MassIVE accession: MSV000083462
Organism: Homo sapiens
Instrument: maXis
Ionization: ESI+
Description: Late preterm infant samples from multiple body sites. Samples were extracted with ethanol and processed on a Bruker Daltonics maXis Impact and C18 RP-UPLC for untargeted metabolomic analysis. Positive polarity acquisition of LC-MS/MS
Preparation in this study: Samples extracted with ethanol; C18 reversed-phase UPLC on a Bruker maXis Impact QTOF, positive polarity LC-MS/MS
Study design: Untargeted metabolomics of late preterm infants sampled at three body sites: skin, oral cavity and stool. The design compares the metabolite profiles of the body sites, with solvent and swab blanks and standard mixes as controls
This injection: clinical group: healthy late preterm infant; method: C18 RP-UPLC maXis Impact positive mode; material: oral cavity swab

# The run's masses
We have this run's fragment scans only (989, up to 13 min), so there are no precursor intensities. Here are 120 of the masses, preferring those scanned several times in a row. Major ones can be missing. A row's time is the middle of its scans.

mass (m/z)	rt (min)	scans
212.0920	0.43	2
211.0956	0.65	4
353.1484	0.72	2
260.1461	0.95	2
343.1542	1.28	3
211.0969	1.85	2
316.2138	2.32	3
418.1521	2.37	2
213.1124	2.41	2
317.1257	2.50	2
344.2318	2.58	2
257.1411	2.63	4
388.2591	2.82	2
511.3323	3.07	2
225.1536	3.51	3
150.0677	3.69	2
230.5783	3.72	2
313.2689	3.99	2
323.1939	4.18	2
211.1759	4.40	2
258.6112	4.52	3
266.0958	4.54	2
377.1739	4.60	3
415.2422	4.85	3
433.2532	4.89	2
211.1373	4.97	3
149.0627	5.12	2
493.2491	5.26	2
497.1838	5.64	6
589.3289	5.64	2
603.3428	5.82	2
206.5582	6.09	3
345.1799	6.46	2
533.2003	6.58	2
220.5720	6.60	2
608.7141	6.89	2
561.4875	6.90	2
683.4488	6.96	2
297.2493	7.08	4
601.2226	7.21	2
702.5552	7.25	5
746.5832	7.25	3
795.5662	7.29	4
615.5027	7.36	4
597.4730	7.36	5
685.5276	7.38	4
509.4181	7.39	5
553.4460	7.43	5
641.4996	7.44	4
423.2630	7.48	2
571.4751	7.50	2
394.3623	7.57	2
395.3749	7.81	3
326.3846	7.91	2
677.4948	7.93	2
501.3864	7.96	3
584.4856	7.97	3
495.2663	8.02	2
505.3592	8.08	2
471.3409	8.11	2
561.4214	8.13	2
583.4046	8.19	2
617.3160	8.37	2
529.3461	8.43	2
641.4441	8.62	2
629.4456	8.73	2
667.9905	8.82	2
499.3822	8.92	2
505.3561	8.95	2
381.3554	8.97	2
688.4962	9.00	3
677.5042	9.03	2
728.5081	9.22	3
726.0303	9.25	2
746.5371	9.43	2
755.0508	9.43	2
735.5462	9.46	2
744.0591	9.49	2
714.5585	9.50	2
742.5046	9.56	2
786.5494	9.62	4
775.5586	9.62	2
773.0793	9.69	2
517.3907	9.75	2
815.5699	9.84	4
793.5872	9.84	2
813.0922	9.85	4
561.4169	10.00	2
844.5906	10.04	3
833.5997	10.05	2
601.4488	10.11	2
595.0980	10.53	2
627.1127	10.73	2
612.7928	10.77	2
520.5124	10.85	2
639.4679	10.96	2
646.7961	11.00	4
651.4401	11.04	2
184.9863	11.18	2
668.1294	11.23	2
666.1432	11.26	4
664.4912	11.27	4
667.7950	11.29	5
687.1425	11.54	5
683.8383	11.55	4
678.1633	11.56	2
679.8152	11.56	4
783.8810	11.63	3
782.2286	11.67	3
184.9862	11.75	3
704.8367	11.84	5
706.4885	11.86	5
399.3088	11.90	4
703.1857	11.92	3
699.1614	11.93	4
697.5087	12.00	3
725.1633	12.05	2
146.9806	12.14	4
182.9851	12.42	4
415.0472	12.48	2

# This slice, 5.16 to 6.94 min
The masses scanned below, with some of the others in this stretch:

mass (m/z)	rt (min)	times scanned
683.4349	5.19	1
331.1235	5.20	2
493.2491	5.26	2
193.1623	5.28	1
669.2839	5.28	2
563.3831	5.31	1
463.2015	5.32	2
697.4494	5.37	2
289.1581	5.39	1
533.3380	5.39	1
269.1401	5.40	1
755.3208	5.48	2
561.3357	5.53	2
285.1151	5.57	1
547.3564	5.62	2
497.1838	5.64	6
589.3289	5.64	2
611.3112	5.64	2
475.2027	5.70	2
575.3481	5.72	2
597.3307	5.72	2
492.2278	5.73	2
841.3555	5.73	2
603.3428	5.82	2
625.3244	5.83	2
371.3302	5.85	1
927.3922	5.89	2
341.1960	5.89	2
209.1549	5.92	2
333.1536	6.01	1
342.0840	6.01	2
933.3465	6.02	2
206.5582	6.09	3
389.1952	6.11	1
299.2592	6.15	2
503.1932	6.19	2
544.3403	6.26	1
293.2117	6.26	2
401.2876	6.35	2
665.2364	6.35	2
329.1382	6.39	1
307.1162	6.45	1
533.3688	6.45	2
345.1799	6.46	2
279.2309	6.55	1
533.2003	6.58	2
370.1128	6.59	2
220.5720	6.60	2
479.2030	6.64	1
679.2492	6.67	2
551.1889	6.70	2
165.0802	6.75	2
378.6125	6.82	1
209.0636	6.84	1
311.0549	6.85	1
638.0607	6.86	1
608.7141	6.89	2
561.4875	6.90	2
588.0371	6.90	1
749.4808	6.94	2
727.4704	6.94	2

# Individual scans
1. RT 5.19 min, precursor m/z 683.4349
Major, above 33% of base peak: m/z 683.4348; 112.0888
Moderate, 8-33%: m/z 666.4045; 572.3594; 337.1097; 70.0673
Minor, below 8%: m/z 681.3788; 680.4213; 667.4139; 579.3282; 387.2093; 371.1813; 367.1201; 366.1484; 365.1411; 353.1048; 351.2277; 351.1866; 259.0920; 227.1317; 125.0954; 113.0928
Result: By mass alone: 70.0673 C4H8N+. Candidate ion formulas, none certain: C38H59N4O7+, score 0.08. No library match.

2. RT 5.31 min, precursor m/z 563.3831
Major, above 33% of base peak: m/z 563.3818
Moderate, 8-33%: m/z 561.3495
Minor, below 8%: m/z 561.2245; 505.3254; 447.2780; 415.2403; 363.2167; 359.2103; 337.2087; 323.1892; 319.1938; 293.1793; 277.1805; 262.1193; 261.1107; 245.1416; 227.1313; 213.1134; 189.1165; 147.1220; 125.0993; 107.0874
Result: By mass alone: 107.0874 C8H11+. No formula scored well. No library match.

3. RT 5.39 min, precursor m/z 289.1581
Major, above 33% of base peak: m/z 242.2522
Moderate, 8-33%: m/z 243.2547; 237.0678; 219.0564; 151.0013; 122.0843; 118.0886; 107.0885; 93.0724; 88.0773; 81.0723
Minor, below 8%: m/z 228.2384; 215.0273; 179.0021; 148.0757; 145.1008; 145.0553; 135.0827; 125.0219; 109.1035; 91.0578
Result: By mass alone: 118.0886 C5H12NO2+, 109.1035 C8H13+, 88.0773 C4H10NO+. No formula scored well. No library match.

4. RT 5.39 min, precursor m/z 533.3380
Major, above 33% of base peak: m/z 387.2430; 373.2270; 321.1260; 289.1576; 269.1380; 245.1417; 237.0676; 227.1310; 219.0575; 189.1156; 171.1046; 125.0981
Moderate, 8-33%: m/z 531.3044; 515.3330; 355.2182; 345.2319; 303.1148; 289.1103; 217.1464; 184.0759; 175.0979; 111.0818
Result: Losses from the precursor: H2O to 515.3330. No formula scored well. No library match.

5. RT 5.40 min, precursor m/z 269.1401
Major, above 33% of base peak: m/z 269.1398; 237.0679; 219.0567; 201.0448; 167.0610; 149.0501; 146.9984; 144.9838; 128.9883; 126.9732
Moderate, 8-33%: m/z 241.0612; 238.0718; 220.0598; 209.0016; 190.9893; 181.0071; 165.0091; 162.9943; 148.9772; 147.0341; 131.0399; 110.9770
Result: Likely calcium adduct ion: CaC8H25N2O5+. Estimated probability 0.68.

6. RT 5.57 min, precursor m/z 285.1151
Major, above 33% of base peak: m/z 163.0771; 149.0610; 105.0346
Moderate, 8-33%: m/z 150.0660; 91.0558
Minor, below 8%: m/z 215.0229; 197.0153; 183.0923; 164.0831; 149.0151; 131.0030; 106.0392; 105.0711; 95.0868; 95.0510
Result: Likely formula C17H16O4 ([M+H]+, ion C17H17O4+). Estimated probability 0.98.
Possible structures for C17H16O4 [M+H]+ (probability): 2-(2-phenylacetyl)oxyethyl benzoate, O=C(Cc1ccccc1)OCCOC(=O)c1ccccc1, p=0.46; not listed, p=0.54
Annotated peaks: 91.0558 C7H7+; 95.0510 C6H7O+; 105.0346 C7H5O+; 149.0610 C9H9O2+; 163.0771 C10H11O2+

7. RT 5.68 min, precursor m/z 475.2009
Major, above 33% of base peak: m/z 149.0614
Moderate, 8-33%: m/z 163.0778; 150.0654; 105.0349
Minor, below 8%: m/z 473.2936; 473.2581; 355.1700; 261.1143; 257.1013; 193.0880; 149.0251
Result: Ion formula C25H31O9+; adduct and structure open. Estimated probability 0.93. Likely class: Benzene and substituted derivatives. This ion alone may not settle the call.
Annotated peaks: 105.0349 C7H5O+; 149.0614 C9H9O2+; 163.0778 C10H11O2+; 257.1013 C12H17O6+

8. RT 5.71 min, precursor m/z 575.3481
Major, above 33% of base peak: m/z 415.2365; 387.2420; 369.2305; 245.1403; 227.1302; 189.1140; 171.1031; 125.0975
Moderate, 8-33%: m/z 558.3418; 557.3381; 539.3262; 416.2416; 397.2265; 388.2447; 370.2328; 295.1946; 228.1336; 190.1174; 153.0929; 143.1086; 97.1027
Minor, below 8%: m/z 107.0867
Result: Tentative composition C29H51O11+.
Annotated peaks: 97.1027 C7H13+; 107.0867 C8H11+; 125.0975 C8H13O+; 143.1086 C8H15O2+; 153.0929 C9H13O2+; 171.1031 C9H15O3+; 189.1140 C9H17O4+; 227.1302 C12H19O4+; 245.1403 C12H21O5+; 295.1946 C17H27O4+; 369.2305 C20H33O6+; 387.2420 C20H35O7+; 397.2265 C21H33O7+; 415.2365 C21H35O8+; 539.3262 C29H47O9+ (2 H2O lost); 557.3381 C29H49O10+ (H2O lost)

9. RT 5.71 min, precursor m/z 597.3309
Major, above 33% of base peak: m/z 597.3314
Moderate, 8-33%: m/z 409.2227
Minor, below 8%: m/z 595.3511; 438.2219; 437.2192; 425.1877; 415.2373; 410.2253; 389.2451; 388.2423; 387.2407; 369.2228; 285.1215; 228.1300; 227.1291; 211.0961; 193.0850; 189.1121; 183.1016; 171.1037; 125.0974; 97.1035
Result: Tentative composition C29H50NaO11+.
Annotated peaks: 125.0974 C8H13O+; 171.1037 C9H15O3+; 189.1121 C9H17O4+; 415.2373 C21H35O8+; 437.2192 C21H34NaO8+; 597.3314 precursor

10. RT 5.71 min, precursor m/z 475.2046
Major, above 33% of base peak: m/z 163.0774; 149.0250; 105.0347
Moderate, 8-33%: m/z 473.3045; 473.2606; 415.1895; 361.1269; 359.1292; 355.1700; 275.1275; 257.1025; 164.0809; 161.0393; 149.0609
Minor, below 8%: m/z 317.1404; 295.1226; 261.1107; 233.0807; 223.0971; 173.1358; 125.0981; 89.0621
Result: Candidate ion formulas, none certain: C19H31N4O10+, score 0.09. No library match.

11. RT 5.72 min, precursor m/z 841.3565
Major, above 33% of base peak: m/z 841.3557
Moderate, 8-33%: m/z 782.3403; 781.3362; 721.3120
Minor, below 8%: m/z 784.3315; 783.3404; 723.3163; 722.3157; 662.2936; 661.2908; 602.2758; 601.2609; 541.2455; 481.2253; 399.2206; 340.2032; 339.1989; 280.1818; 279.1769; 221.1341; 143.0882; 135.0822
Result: Losses from the precursor: C2H4O2 to 781.3362, C6H12O6 to 661.2908. No formula scored well. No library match.

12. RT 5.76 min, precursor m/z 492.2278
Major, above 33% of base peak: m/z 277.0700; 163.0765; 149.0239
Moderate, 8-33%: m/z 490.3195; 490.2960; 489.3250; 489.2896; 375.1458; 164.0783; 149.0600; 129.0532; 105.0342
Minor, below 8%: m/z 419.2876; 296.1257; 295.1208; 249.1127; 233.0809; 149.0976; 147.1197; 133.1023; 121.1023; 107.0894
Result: Tentative composition C25H34NO9+. This ion alone may not settle the call. Estimated probability 0.66.
Annotated peaks: 105.0342 C7H5O+; 121.1023 C9H13+; 133.1023 C10H13+; 149.0239 C8H5O3+; 149.0600 C9H9O2+; 149.0976 C10H13O+; 163.0765 C10H11O2+; 233.0809 C13H13O4+; 249.1127 C14H17O4+; 277.0700 C14H13O6+; 295.1208 C15H19O6+; 375.1458 C20H23O7+

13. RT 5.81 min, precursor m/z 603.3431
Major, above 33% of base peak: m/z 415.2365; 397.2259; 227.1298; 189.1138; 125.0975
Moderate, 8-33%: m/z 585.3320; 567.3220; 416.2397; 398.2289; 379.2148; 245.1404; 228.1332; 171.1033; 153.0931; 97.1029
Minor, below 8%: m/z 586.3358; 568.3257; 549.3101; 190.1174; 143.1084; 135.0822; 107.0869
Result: Tentative composition C30H51O12+.
Annotated peaks: 97.1029 C7H13+; 107.0869 C8H11+; 125.0975 C8H13O+; 153.0931 C9H13O2+; 171.1033 C9H15O3+; 189.1138 C9H17O4+; 227.1298 C12H19O4+; 245.1404 C12H21O5+; 379.2148 C21H31O6+; 397.2259 C21H33O7+; 415.2365 C21H35O8+; 549.3101 C30H45O9+ (3 H2O lost); 567.3220 C30H47O10+ (2 H2O lost); 585.3320 C30H49O11+ (H2O lost)

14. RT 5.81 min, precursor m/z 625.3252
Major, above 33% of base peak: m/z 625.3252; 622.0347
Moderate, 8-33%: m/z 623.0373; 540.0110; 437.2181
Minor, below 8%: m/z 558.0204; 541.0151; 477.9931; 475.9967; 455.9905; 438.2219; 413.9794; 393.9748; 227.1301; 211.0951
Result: Tentative composition C30H50NaO12+. This scan alone may not settle the call. Some main peaks are unassigned, so the spectrum may be mixed.

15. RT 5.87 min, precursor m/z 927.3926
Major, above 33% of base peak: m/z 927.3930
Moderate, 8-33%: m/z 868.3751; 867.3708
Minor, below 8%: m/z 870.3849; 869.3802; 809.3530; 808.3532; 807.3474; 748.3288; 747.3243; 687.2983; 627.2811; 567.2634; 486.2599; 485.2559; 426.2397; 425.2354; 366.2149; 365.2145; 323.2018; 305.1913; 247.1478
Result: Losses from the precursor: C2H4O2 to 867.3708, C6H12O6 to 747.3243. No formula scored well. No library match.

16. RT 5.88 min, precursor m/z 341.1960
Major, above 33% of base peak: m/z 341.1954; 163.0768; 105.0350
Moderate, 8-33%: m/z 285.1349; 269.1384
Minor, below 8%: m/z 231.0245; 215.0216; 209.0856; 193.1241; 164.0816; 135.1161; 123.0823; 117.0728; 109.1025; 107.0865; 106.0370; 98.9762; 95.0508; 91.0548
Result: Losses from the precursor: C4H8 to 285.1349. By mass alone: 109.1025 C8H13+, 107.0865 C8H11+. No formula scored well. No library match.

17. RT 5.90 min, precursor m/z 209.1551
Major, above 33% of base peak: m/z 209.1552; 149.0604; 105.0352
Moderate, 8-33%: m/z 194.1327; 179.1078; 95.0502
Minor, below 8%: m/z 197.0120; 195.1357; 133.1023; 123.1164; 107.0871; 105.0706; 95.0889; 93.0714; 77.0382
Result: Likely formula C13H20O2 ([M+H]+, ion C13H21O2+). Estimated probability 0.85.
Annotated peaks: 77.0382 C6H5+; 95.0502 C6H7O+; 105.0352 C7H5O+; 105.0706 C8H9+; 107.0871 C8H11+; 179.1078 C11H15O2+ (C2H6 lost); 209.1552 precursor

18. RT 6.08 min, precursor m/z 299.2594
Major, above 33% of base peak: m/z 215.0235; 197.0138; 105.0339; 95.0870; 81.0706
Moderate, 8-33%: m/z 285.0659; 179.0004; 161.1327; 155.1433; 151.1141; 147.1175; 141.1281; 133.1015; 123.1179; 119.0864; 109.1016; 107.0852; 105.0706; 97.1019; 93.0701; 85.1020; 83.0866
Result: Likely formula C18H34O3 ([M+H]+, ion C18H35O3+). This scan alone may not settle the call. Estimated probability 0.78.
Possible structures for C18H34O3 [M+H]+ (probability): 9-Oxooctadecanoic acid, CCCCCCCCCC(=O)CCCCCCCC(=O)O, p=0.41; 10-Oxooctadecanoic acid, CCCCCCCCC(=O)CCCCCCCCC(=O)O, p=0.05; FA 18:1+1O, CCCCCCCCC1OC1CCCCCCCC(=O)O, p=0.04; not listed, p=0.50
Annotated peaks: 81.0706 C6H9+; 83.0866 C6H11+; 85.1020 C6H13+; 93.0701 C7H9+; 95.0870 C7H11+; 97.1019 C7H13+; 105.0706 C8H9+; 107.0852 C8H11+; 109.1016 C8H13+; 119.0864 C9H11+; 123.1179 C9H15+; 133.1015 C10H13+; 141.1281 C9H17O+; 147.1175 C11H15+; 151.1141 C10H15O+; 155.1433 C10H19O+; 161.1327 C12H17+

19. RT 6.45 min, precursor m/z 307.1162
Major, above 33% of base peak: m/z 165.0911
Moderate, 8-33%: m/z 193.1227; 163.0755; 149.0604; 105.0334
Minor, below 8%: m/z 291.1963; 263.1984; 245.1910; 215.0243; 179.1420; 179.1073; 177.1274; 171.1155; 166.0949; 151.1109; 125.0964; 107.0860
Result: No formula scored well. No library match.

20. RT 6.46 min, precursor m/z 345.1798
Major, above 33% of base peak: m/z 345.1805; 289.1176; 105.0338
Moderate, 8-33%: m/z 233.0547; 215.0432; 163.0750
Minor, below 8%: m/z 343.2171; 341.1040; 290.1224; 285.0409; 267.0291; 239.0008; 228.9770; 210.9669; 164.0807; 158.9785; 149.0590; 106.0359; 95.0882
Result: Likely formula C15H31O5P ([M+Na]+, ion C15H31NaO5P+). Estimated probability 0.75.
Possible structures for C15H31O5P [M+Na]+ (probability): butyl 3-dibutoxyphosphorylpropanoate, CCCCOC(=O)CCP(=O)(OCCCC)OCCCC, p=0.46; butyl 2-dibutoxyphosphorylpropanoate, CCCCOC(=O)C(C)P(=O)(OCCCC)OCCCC, p=0.07; not listed, p=0.47
Annotated peaks: 105.0338 C7H5O+; 215.0432 C7H13NaO4P+; 233.0547 C7H15NaO5P+; 289.1176 C11H23NaO5P+ (C4H8 lost); 345.1805 precursor

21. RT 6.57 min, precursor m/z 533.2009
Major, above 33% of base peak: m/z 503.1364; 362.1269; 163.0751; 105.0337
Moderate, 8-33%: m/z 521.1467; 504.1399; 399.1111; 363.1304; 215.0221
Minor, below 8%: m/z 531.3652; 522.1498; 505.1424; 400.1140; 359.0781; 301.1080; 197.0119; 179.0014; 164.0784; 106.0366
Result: Tentative composition C26H26FN8O4+. The call may need more than this one scan. Estimated probability 0.72.
Possible structures for C26H25FN8O4 [M+H]+ (probability): C#CCN(Cc1cc2c(=O)[nH]c(C)nc2cc1C)c1ccc(C(=O)NC(CCc2nn[nH]n2)C(=O)O)c(F)c1, p=0.50; not listed, p=0.50

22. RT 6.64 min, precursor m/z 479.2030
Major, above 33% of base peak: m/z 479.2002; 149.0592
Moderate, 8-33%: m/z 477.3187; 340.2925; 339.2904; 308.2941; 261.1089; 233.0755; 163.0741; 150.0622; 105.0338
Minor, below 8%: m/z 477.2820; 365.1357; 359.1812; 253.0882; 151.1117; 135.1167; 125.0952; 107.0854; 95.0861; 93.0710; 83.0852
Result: By mass alone: 93.0710 C7H9+, 83.0852 C6H11+. No formula scored well. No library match.

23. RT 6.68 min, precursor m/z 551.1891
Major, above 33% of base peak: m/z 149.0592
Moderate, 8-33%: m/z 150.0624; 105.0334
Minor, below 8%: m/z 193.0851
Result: Tentative composition C30H31O10+. This scan alone may not settle the call. Estimated probability 0.83.
Annotated peaks: 105.0334 C7H5O+; 149.0592 C9H9O2+; 193.0851 C11H13O3+

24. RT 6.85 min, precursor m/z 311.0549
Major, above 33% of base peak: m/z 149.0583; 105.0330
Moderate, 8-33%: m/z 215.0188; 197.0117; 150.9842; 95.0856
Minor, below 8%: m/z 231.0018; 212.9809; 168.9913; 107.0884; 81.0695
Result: Candidate ion formulas, none certain: C12H12ClN4O4+, score 0.10. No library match.

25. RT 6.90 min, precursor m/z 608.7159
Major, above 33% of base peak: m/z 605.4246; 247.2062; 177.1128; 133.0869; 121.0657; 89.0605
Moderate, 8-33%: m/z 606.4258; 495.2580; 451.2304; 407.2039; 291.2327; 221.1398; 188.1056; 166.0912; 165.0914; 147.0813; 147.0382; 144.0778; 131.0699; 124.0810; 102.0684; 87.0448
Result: By mass alone: 89.0605 C4H9O2+, 87.0448 C4H7O2+. No formula scored well. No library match.

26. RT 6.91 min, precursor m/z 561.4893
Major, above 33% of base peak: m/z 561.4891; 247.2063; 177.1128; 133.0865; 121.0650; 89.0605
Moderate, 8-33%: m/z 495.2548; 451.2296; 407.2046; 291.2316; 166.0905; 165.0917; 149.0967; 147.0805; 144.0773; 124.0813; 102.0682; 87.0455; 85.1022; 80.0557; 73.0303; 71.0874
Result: Tentative composition C36H65O4+. Estimated probability 0.64.
Annotated peaks: 71.0874 C5H11+; 73.0303 C3H5O2+; 85.1022 C6H13+; 87.0455 C4H7O2+; 121.0650 C8H9O+; 147.0805 C10H11O+; 149.0967 C10H13O+; 165.0917 C10H13O2+; 247.2063 C17H27O+; 291.2316 C19H31O2+; 561.4891 precursor

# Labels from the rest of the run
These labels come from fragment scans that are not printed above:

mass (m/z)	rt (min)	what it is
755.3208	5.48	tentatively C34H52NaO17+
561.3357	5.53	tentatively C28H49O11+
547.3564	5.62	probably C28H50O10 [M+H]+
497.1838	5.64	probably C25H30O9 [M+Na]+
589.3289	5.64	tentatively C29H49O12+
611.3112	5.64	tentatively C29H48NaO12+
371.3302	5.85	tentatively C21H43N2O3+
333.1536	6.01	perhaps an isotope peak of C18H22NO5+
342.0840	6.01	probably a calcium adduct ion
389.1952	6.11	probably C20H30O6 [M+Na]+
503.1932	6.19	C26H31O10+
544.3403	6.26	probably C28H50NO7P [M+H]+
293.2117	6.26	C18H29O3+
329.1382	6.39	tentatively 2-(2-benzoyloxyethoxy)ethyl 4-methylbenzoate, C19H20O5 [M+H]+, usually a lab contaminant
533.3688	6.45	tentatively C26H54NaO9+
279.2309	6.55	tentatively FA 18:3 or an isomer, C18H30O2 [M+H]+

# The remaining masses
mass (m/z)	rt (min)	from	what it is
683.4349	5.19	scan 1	unlabelled
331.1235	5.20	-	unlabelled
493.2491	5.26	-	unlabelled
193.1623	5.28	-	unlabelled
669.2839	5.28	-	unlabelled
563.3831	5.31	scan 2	unlabelled
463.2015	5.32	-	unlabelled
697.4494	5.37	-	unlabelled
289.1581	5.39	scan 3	unlabelled
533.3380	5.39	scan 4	unlabelled
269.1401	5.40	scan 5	probably a calcium adduct ion
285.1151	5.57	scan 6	probably C17H16O4 [M+H]+
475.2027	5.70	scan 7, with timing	probably [M+H]+ of the molecule that gives 497.1838 (C25H30O9)
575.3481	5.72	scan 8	tentatively C29H51O11+
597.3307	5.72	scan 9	tentatively C29H50NaO11+
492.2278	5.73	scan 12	tentatively C25H34NO9+
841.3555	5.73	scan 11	unlabelled
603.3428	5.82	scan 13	tentatively C30H51O12+
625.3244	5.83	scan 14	tentatively C30H50NaO12+ (the spectrum may be mixed)
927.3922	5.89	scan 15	unlabelled
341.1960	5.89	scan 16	unlabelled
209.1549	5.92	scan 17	probably C13H20O2 [M+H]+
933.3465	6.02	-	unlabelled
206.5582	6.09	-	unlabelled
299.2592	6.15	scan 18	probably C18H34O3 [M+H]+
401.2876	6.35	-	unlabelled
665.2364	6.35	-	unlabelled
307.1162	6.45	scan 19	unlabelled
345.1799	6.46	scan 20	probably C15H31O5P [M+Na]+
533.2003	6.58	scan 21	tentatively C26H26FN8O4+
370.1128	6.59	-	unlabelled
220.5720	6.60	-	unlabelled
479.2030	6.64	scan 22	unlabelled
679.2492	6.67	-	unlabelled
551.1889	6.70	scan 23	tentatively C30H31O10+
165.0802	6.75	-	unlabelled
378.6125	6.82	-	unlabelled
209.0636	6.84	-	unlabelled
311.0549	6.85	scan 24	unlabelled
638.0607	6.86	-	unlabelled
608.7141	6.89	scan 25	unlabelled
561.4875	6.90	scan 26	tentatively C36H65O4+
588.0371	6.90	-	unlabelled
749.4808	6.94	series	probably a PEG-type polymer or detergent, in a series 44.026 Da apart in neutral mass
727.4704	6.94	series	probably a PEG-type polymer or detergent, in a series 44.026 Da apart in neutral mass

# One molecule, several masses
- At 5.64 min, 2 masses probably come from one molecule, C25H30O9: 497.1838 [M+Na]+ and 475.2027 [M+H]+.